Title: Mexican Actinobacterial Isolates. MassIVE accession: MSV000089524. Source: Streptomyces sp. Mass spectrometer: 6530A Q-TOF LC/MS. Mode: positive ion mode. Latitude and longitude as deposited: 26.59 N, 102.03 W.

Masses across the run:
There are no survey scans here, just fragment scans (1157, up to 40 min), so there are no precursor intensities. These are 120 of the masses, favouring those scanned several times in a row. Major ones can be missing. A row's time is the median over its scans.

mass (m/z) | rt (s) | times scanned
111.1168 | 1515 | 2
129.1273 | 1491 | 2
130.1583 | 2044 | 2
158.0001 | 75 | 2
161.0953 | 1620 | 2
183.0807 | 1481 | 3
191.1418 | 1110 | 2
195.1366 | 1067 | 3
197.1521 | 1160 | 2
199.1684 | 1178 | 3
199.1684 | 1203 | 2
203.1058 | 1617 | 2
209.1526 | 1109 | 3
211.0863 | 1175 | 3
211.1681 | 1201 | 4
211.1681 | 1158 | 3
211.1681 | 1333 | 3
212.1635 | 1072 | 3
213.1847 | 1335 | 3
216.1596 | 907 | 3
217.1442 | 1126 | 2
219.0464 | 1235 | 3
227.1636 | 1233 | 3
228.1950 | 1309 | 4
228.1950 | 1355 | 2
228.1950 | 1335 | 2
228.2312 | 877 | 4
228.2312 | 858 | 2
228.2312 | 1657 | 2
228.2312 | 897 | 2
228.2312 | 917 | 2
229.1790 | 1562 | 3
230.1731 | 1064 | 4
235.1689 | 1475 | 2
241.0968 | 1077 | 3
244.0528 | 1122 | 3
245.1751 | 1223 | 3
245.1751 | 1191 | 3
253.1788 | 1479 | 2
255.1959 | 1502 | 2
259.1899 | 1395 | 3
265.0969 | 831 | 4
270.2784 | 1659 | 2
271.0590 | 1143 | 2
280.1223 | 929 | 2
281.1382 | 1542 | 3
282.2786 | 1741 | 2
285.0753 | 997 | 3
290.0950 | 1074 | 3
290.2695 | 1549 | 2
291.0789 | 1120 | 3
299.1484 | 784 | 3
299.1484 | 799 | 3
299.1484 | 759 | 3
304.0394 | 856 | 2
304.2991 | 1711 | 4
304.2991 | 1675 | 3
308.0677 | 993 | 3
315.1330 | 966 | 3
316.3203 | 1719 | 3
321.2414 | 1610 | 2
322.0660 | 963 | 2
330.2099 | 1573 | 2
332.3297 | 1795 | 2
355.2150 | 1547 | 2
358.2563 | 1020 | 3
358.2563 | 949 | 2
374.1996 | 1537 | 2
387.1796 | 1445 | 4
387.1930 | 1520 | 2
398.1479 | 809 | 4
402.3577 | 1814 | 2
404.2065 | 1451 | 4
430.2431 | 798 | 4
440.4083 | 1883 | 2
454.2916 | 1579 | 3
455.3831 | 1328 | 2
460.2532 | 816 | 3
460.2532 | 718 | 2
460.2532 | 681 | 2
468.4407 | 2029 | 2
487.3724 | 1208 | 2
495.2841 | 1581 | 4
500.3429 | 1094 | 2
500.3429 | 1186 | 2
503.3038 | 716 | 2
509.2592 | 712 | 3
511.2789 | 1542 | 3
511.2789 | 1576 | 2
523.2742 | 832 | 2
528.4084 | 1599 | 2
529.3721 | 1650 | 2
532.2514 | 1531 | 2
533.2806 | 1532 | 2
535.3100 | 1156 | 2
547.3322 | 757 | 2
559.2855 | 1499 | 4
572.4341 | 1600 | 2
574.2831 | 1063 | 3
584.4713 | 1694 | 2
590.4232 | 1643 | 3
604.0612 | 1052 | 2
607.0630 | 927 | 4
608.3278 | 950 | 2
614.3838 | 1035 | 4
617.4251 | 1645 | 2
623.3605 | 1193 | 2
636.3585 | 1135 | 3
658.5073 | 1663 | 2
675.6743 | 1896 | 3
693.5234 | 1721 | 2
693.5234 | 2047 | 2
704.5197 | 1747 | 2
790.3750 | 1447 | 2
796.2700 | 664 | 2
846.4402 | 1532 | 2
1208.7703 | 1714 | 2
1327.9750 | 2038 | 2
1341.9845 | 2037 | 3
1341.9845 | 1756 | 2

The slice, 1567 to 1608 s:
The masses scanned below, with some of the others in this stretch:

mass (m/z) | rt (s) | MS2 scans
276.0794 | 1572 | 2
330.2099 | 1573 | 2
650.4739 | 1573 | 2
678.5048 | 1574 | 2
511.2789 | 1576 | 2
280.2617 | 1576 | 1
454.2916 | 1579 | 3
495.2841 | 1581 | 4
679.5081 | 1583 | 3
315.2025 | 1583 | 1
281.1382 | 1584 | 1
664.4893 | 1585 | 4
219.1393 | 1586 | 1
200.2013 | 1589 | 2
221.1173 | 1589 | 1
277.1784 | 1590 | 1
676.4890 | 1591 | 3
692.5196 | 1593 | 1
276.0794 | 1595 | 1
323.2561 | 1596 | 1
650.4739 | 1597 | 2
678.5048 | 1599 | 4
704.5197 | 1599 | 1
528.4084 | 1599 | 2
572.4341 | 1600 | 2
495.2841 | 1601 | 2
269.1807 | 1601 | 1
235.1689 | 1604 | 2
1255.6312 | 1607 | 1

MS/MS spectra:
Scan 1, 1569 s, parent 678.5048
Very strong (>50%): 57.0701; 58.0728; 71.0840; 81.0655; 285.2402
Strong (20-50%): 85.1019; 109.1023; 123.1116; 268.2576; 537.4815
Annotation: phosphatidylethanolamine; PE 31:0; C36H72NO8P; [M+H]+.
Annotated peaks: m/z 285.2402 C17H33O3+ | m/z 109.1023 C8H13+ | m/z 85.1019 C6H13+ | m/z 71.0840 C5H11+ | m/z 57.0701 C4H9+

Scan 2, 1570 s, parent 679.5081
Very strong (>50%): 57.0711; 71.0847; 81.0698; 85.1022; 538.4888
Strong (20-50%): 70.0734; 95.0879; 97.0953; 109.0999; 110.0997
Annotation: [M+H]+ of PE 31:0, C36H72NO8P. The selected precursor is its M+1 isotope peak. Estimated probability 0.91.

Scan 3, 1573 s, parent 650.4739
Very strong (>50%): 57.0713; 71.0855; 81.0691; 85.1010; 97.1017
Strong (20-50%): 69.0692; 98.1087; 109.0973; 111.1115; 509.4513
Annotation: Ion formula probably C34H69NO8P+. Estimated probability 0.74.
Annotated peaks: m/z 97.1017 C7H13+ | m/z 85.1010 C6H13+ | m/z 81.0691 C6H9+ | m/z 71.0855 C5H11+ | m/z 69.0692 C5H9+ | m/z 57.0713 C4H9+

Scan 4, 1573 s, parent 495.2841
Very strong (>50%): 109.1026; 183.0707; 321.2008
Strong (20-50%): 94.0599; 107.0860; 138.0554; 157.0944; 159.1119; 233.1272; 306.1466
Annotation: By mass alone: 109.1026 C8H13+, 107.0860 C8H11+.

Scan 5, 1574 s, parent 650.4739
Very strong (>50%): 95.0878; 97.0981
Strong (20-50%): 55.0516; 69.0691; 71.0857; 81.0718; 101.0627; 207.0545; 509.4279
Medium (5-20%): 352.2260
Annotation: Ion formula probably C34H69NO8P+. Much of the strong signal is not assigned to this ion.

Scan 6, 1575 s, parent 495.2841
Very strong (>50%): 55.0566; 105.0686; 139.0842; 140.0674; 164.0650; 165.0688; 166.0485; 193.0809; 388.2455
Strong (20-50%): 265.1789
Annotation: No annotation.

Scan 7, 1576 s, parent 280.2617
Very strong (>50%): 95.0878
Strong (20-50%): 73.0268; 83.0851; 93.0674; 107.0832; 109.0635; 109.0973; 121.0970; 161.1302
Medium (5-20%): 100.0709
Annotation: Ion formula probably C18H34NO+. Much of the strong signal is not assigned to this ion.

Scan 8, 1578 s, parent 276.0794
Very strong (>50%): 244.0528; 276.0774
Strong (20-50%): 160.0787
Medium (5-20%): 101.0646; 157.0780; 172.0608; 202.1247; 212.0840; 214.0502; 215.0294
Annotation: [M+H]+ of C13H13N3O2S, probably Collismycin A, COc1cc(-c2ccccn2)nc(C=NO)c1SC. A better scan would help confirm this. Estimated probability 0.79.
Annotated peaks: m/z 276.0774 precursor | m/z 244.0528 C12H10N3OS+ loss of CH4O | m/z 215.0294 C11H7N2OS+ loss of C2H7NO
Structure candidates for C13H13N3O2S [M+H]+, most likely first: Collismycin A, COc1cc(-c2ccccn2)nc(C=NO)c1SC (0.79) | other (0.21)

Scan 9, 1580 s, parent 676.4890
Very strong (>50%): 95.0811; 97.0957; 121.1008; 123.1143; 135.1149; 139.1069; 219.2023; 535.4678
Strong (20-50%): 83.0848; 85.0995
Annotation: Level 3: PE 31:1 | C36H70NO8P | [M+H]+.
Annotated peaks: m/z 535.4678 C34H63O4+ | m/z 135.1149 C10H15+ | m/z 121.1008 C9H13+ | m/z 85.0995 C6H13+ | m/z 83.0848 C6H11+

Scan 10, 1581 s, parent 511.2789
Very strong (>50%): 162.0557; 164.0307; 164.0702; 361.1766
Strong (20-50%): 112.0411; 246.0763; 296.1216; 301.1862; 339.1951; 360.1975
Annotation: Unknown.

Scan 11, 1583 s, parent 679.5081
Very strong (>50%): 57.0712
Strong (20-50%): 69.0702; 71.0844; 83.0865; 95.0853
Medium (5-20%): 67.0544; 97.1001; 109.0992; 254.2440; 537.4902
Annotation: Ion formula probably C36H73NO8P+. The selected precursor is its M+1 isotope peak. Estimated probability 0.80.

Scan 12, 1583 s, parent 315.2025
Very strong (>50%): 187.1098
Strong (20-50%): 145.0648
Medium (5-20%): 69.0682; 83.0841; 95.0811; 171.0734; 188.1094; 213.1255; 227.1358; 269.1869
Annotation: By mass alone: 83.0841 C6H11+, 69.0682 C5H9+.

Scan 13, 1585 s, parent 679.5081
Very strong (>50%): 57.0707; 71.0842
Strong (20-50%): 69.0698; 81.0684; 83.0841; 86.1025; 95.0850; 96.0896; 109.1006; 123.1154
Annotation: Ion formula probably C36H73NO8P+. The selected precursor is its M+1 isotope peak. Estimated probability 0.60.

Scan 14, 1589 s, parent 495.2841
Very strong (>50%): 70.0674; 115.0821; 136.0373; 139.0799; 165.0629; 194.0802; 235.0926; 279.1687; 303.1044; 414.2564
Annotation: No confident match or formula.

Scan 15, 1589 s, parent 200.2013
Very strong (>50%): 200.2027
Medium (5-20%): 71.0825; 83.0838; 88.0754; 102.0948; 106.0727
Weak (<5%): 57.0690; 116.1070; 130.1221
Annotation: Likely Dodecanamide, CCCCCCCCCCCC(N)=O or a close isomer (C12H25NO, [M+H]+). Estimated probability 0.77.
Annotated peaks: m/z 200.2027 precursor | m/z 130.1221 C7H16NO+ loss of C5H10 | m/z 116.1070 C6H14NO+ loss of C6H12 | m/z 88.0754 C4H10NO+ | m/z 83.0838 C6H11+ | m/z 57.0690 C4H9+

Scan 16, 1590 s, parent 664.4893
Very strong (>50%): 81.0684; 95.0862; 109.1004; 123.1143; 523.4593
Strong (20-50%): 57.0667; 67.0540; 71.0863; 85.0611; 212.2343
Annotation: Composition C35H71NO8P+; not identified further. Estimated probability 0.95.
Annotated peaks: m/z 109.1004 C8H13+ | m/z 95.0862 C7H11+ | m/z 81.0684 C6H9+ | m/z 71.0863 C5H11+ | m/z 67.0540 C5H7+

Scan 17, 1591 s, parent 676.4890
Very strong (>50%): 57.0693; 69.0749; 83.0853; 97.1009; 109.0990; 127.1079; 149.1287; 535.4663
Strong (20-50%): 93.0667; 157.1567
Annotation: Level 3: PE 31:1 | C36H70NO8P | [M+H]+.
Annotated peaks: m/z 157.1567 C10H21O+ | m/z 97.1009 C7H13+ | m/z 83.0853 C6H11+ | m/z 57.0693 C4H9+

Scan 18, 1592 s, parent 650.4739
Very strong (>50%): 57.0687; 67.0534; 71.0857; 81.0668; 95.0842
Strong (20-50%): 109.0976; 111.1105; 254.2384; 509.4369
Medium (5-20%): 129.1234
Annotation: Ion formula probably C34H69NO8P+. Estimated probability 0.74.
Annotated peaks: m/z 509.4369 C28H62O5P+ | m/z 95.0842 C7H11+ | m/z 71.0857 C5H11+ | m/z 67.0534 C5H7+ | m/z 57.0687 C4H9+

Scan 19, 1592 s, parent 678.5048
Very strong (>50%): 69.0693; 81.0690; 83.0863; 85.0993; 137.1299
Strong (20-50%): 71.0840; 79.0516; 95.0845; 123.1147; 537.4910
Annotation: Lipid: PE 31:0 (C36H72NO8P, [M+H]+).
Annotated peaks: m/z 537.4910 C34H65O4+ | m/z 95.0845 C7H11+ | m/z 85.0993 C6H13+ | m/z 83.0863 C6H11+ | m/z 81.0690 C6H9+ | m/z 71.0840 C5H11+ | m/z 69.0693 C5H9+

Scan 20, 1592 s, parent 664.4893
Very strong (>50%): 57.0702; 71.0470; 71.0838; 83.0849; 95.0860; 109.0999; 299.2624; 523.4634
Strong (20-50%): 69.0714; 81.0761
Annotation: phosphatidylethanolamine; PE 30:0; C35H70NO8P; [M+H]+. Only the total of carbons and double bonds is known.
Annotated peaks: m/z 109.0999 C8H13+ | m/z 95.0860 C7H11+ | m/z 83.0849 C6H11+ | m/z 71.0838 C5H11+ | m/z 69.0714 C5H9+ | m/z 57.0702 C4H9+

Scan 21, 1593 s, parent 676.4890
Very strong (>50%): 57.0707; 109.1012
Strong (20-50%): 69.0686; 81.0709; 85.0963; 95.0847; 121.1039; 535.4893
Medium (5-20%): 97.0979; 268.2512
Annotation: Composition C36H71NO8P+; not identified further. A better scan would help confirm this. Estimated probability 0.98.
Annotated peaks: m/z 535.4893 C31H68O4P+ | m/z 109.1012 C8H13+ | m/z 95.0847 C7H11+ | m/z 81.0709 C6H9+ | m/z 69.0686 C5H9+ | m/z 57.0707 C4H9+

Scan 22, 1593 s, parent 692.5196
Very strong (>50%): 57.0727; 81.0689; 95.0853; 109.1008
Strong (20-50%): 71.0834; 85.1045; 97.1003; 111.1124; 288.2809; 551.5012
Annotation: phosphatidylethanolamine; PE 32:0; C37H74NO8P; [M+H]+.
Annotated peaks: m/z 551.5012 C35H67O4+ | m/z 109.1008 C8H13+ | m/z 97.1003 C7H13+ | m/z 95.0853 C7H11+ | m/z 81.0689 C6H9+

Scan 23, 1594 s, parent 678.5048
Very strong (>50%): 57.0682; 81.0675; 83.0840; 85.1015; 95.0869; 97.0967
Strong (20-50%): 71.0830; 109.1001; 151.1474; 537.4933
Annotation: Fragments are those of a phosphatidylethanolamine. Mass fits PE 31:0, C36H72NO8P, as [M+H]+.
Annotated peaks: m/z 151.1474 C11H19+ | m/z 109.1001 C8H13+ | m/z 95.0869 C7H11+ | m/z 85.1015 C6H13+ | m/z 83.0840 C6H11+ | m/z 57.0682 C4H9+

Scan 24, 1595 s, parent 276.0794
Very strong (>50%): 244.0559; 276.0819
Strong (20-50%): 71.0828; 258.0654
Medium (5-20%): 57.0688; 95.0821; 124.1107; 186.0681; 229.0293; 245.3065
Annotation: [M+H]+ of C13H13N3O2S, probably Collismycin A, COc1cc(-c2ccccn2)nc(C=NO)c1SC. A better scan would help confirm this. Estimated probability 0.76.
Annotated peaks: m/z 276.0819 precursor | m/z 244.0559 C12H10N3OS+ loss of CH4O | m/z 57.0688 C4H9+
Structure candidates for C13H13N3O2S [M+H]+, most likely first: Collismycin A, COc1cc(-c2ccccn2)nc(C=NO)c1SC (0.76) | other (0.24)

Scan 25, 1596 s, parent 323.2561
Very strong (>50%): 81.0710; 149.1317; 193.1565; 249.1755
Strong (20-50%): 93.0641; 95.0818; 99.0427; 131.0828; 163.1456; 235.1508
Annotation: Ion formula probably C20H35O3+. A better scan would help confirm this. Estimated probability 0.90.
Annotated peaks: m/z 193.1565 C13H21O+ | m/z 149.1317 C11H17+ | m/z 99.0427 C5H7O2+ | m/z 81.0710 C6H9+

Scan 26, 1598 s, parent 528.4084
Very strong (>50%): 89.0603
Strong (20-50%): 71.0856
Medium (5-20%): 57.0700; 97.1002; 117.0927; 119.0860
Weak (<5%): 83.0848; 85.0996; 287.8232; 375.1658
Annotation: Ion C26H58NO9+, likely [M+NH4]+ of C26H54O9; structure open. Estimated probability 0.95.
Annotated peaks: m/z 119.0860 C9H11+ | m/z 117.0927 C6H13O2+ | m/z 97.1002 C7H13+ | m/z 89.0603 C4H9O2+ | m/z 85.0996 C6H13+ | m/z 71.0856 C5H11+ | m/z 57.0700 C4H9+
Structure candidates for C26H54O9 [M+NH4]+, most likely first: CCCCCCCCCCOCCOCCOCCOCCOCCOCCOCCOCCO (0.51) | other (0.49)

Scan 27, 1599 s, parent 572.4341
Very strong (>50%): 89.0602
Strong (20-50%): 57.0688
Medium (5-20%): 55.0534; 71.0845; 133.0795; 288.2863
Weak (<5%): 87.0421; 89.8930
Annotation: [M+NH4]+ of C28H58O10; a weak lead is CCCCCCCCCCOCCOCCOCCOCCOCCOCCOCCOCCOCCO or something close to it. Estimated probability 0.55. Class: Organooxygen compounds.
Annotated peaks: m/z 288.2863 C17H38NO2+ | m/z 89.0602 C4H9O2+ | m/z 87.0421 C4H7O2+ | m/z 71.0845 C5H11+ | m/z 57.0688 C4H9+ | m/z 55.0534 C4H7+

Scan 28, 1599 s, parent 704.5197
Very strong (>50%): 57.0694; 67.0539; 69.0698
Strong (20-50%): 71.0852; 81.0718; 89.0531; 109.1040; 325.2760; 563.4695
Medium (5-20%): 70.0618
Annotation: Ion formula probably C38H75NO8P+. Estimated probability 0.74. Class: Glycerophospholipids.
Annotated peaks: m/z 563.4695 C35H63O5+ | m/z 71.0852 C5H11+ | m/z 69.0698 C5H9+ | m/z 67.0539 C5H7+ | m/z 57.0694 C4H9+

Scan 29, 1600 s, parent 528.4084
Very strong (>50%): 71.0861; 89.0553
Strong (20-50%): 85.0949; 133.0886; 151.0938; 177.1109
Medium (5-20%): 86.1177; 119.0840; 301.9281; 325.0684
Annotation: Composition C26H58NO9+; not identified further. A better scan would help confirm this. Much of the strong signal is not assigned to this ion.

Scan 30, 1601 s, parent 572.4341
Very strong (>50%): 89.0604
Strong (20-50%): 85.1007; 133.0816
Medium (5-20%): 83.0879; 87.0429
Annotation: Ion C28H62NO10+, likely [M+NH4]+ of C28H58O10; structure open. Estimated probability 0.77. Class: Organooxygen compounds.
Annotated peaks: m/z 89.0604 C4H9O2+ | m/z 87.0429 C4H7O2+ | m/z 85.1007 C6H13+
Structure candidates for C28H58O10 [M+NH4]+, most likely first: CCCCCCCCCCOCCOCCOCCOCCOCCOCCOCCOCCOCCO (0.44) | other (0.56)

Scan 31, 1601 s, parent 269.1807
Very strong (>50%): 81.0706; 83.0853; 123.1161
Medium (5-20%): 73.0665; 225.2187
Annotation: By mass alone: 83.0853 C6H11+, 81.0706 C6H9+.

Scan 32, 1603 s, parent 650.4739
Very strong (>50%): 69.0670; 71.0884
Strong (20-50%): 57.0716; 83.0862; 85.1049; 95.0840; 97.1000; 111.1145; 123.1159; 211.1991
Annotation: Composition C34H69NO8P+; not identified further. Estimated probability 0.96. Class: Glycerophospholipids.
Annotated peaks: m/z 123.1159 C9H15+ | m/z 97.1000 C7H13+ | m/z 95.0840 C7H11+ | m/z 83.0862 C6H11+ | m/z 57.0716 C4H9+

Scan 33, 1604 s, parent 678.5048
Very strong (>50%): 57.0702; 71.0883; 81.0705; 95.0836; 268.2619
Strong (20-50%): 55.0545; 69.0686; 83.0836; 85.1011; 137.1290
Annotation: Ion formula probably C36H73NO8P+. Estimated probability 0.64.
Annotated peaks: m/z 268.2619 C17H34NO+ | m/z 95.0836 C7H11+ | m/z 85.1011 C6H13+ | m/z 83.0836 C6H11+ | m/z 81.0705 C6H9+ | m/z 69.0686 C5H9+ | m/z 57.0702 C4H9+ | m/z 55.0545 C4H7+

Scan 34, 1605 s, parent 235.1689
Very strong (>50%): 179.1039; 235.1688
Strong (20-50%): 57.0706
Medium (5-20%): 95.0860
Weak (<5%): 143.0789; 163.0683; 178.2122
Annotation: Ion C15H23O2+, likely [M+H]+ of C15H22O2; structure open. A better scan would help confirm this. Estimated probability 0.82.
Annotated peaks: m/z 235.1688 precursor | m/z 95.0860 C7H11+ | m/z 57.0706 C4H9+
Structure candidates for C15H22O2 [M+H]+, most likely first: Petasol, C=C(C)C1CC2(C)C(=CC1=O)CCC(O)C2C (0.25) | 3,5-Ditert-butyl-4-hydroxybenzaldehyde, CC(C)(C)c1cc(C=O)cc(C(C)(C)C)c1O (0.17) | other (0.58)

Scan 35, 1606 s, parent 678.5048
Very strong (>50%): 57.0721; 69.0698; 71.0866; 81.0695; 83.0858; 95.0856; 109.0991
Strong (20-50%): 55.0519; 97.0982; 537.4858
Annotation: Fragments are those of a phosphatidylethanolamine. Mass fits PE 31:0, C36H72NO8P, as [M+H]+.
Annotated peaks: m/z 537.4858 C34H65O4+ | m/z 95.0856 C7H11+ | m/z 83.0858 C6H11+ | m/z 81.0695 C6H9+ | m/z 71.0866 C5H11+ | m/z 69.0698 C5H9+

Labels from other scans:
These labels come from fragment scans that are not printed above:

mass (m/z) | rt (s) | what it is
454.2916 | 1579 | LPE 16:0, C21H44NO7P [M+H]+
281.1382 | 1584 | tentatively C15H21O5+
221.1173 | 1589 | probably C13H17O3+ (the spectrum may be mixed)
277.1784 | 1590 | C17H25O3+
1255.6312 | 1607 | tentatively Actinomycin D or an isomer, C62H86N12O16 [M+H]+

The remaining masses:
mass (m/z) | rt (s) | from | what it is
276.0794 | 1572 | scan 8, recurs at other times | likely Collismycin A, C13H13N3O2S [M+H]+ (perhaps background, or a peak's tail)
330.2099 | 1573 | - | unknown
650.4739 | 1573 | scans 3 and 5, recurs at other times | tentatively C34H69NO8P+ (perhaps background, or a peak's tail)
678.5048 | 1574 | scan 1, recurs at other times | PE 31:0, C36H72NO8P [M+H]+ (perhaps background, or a peak's tail)
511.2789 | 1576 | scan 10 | unknown
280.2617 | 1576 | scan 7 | tentatively C18H34NO+ (the spectrum may be mixed)
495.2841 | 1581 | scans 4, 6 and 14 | unknown
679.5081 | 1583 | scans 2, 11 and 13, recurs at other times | perhaps an isotope peak of C36H73NO8P+ (perhaps background, or a peak's tail)
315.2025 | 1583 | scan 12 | unknown
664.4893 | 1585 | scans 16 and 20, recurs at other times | PE 30:0, C35H70NO8P [M+H]+ (perhaps background, or a peak's tail)
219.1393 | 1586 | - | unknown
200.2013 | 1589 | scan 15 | likely Dodecanamide or an isomer, C12H25NO [M+H]+, usually a lab contaminant
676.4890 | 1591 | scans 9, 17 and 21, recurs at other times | PE 31:1, C36H70NO8P [M+H]+ (perhaps background, or a peak's tail)
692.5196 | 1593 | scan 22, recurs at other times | PE 32:0, C37H74NO8P [M+H]+ (perhaps background, or a peak's tail)
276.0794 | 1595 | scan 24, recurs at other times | likely Collismycin A, C13H13N3O2S [M+H]+ (perhaps background, or a peak's tail)
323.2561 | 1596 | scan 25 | tentatively C20H35O3+
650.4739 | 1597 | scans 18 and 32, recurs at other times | tentatively C34H69NO8P+ (perhaps background, or a peak's tail)
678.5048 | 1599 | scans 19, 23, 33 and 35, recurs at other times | PE 31:0, C36H72NO8P [M+H]+ (perhaps background, or a peak's tail)
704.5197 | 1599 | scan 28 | tentatively C38H75NO8P+
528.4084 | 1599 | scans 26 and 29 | probably C26H54O9 [M+NH4]+
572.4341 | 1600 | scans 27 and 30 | tentatively CCCCCCCCCCOCCOCCOCCOCCOCCOCCOCCOCCOCCO or an isomer, C28H58O10 [M+NH4]+, usually a lab contaminant
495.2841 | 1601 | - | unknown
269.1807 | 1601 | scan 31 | unknown
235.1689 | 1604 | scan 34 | probably C15H22O2 [M+H]+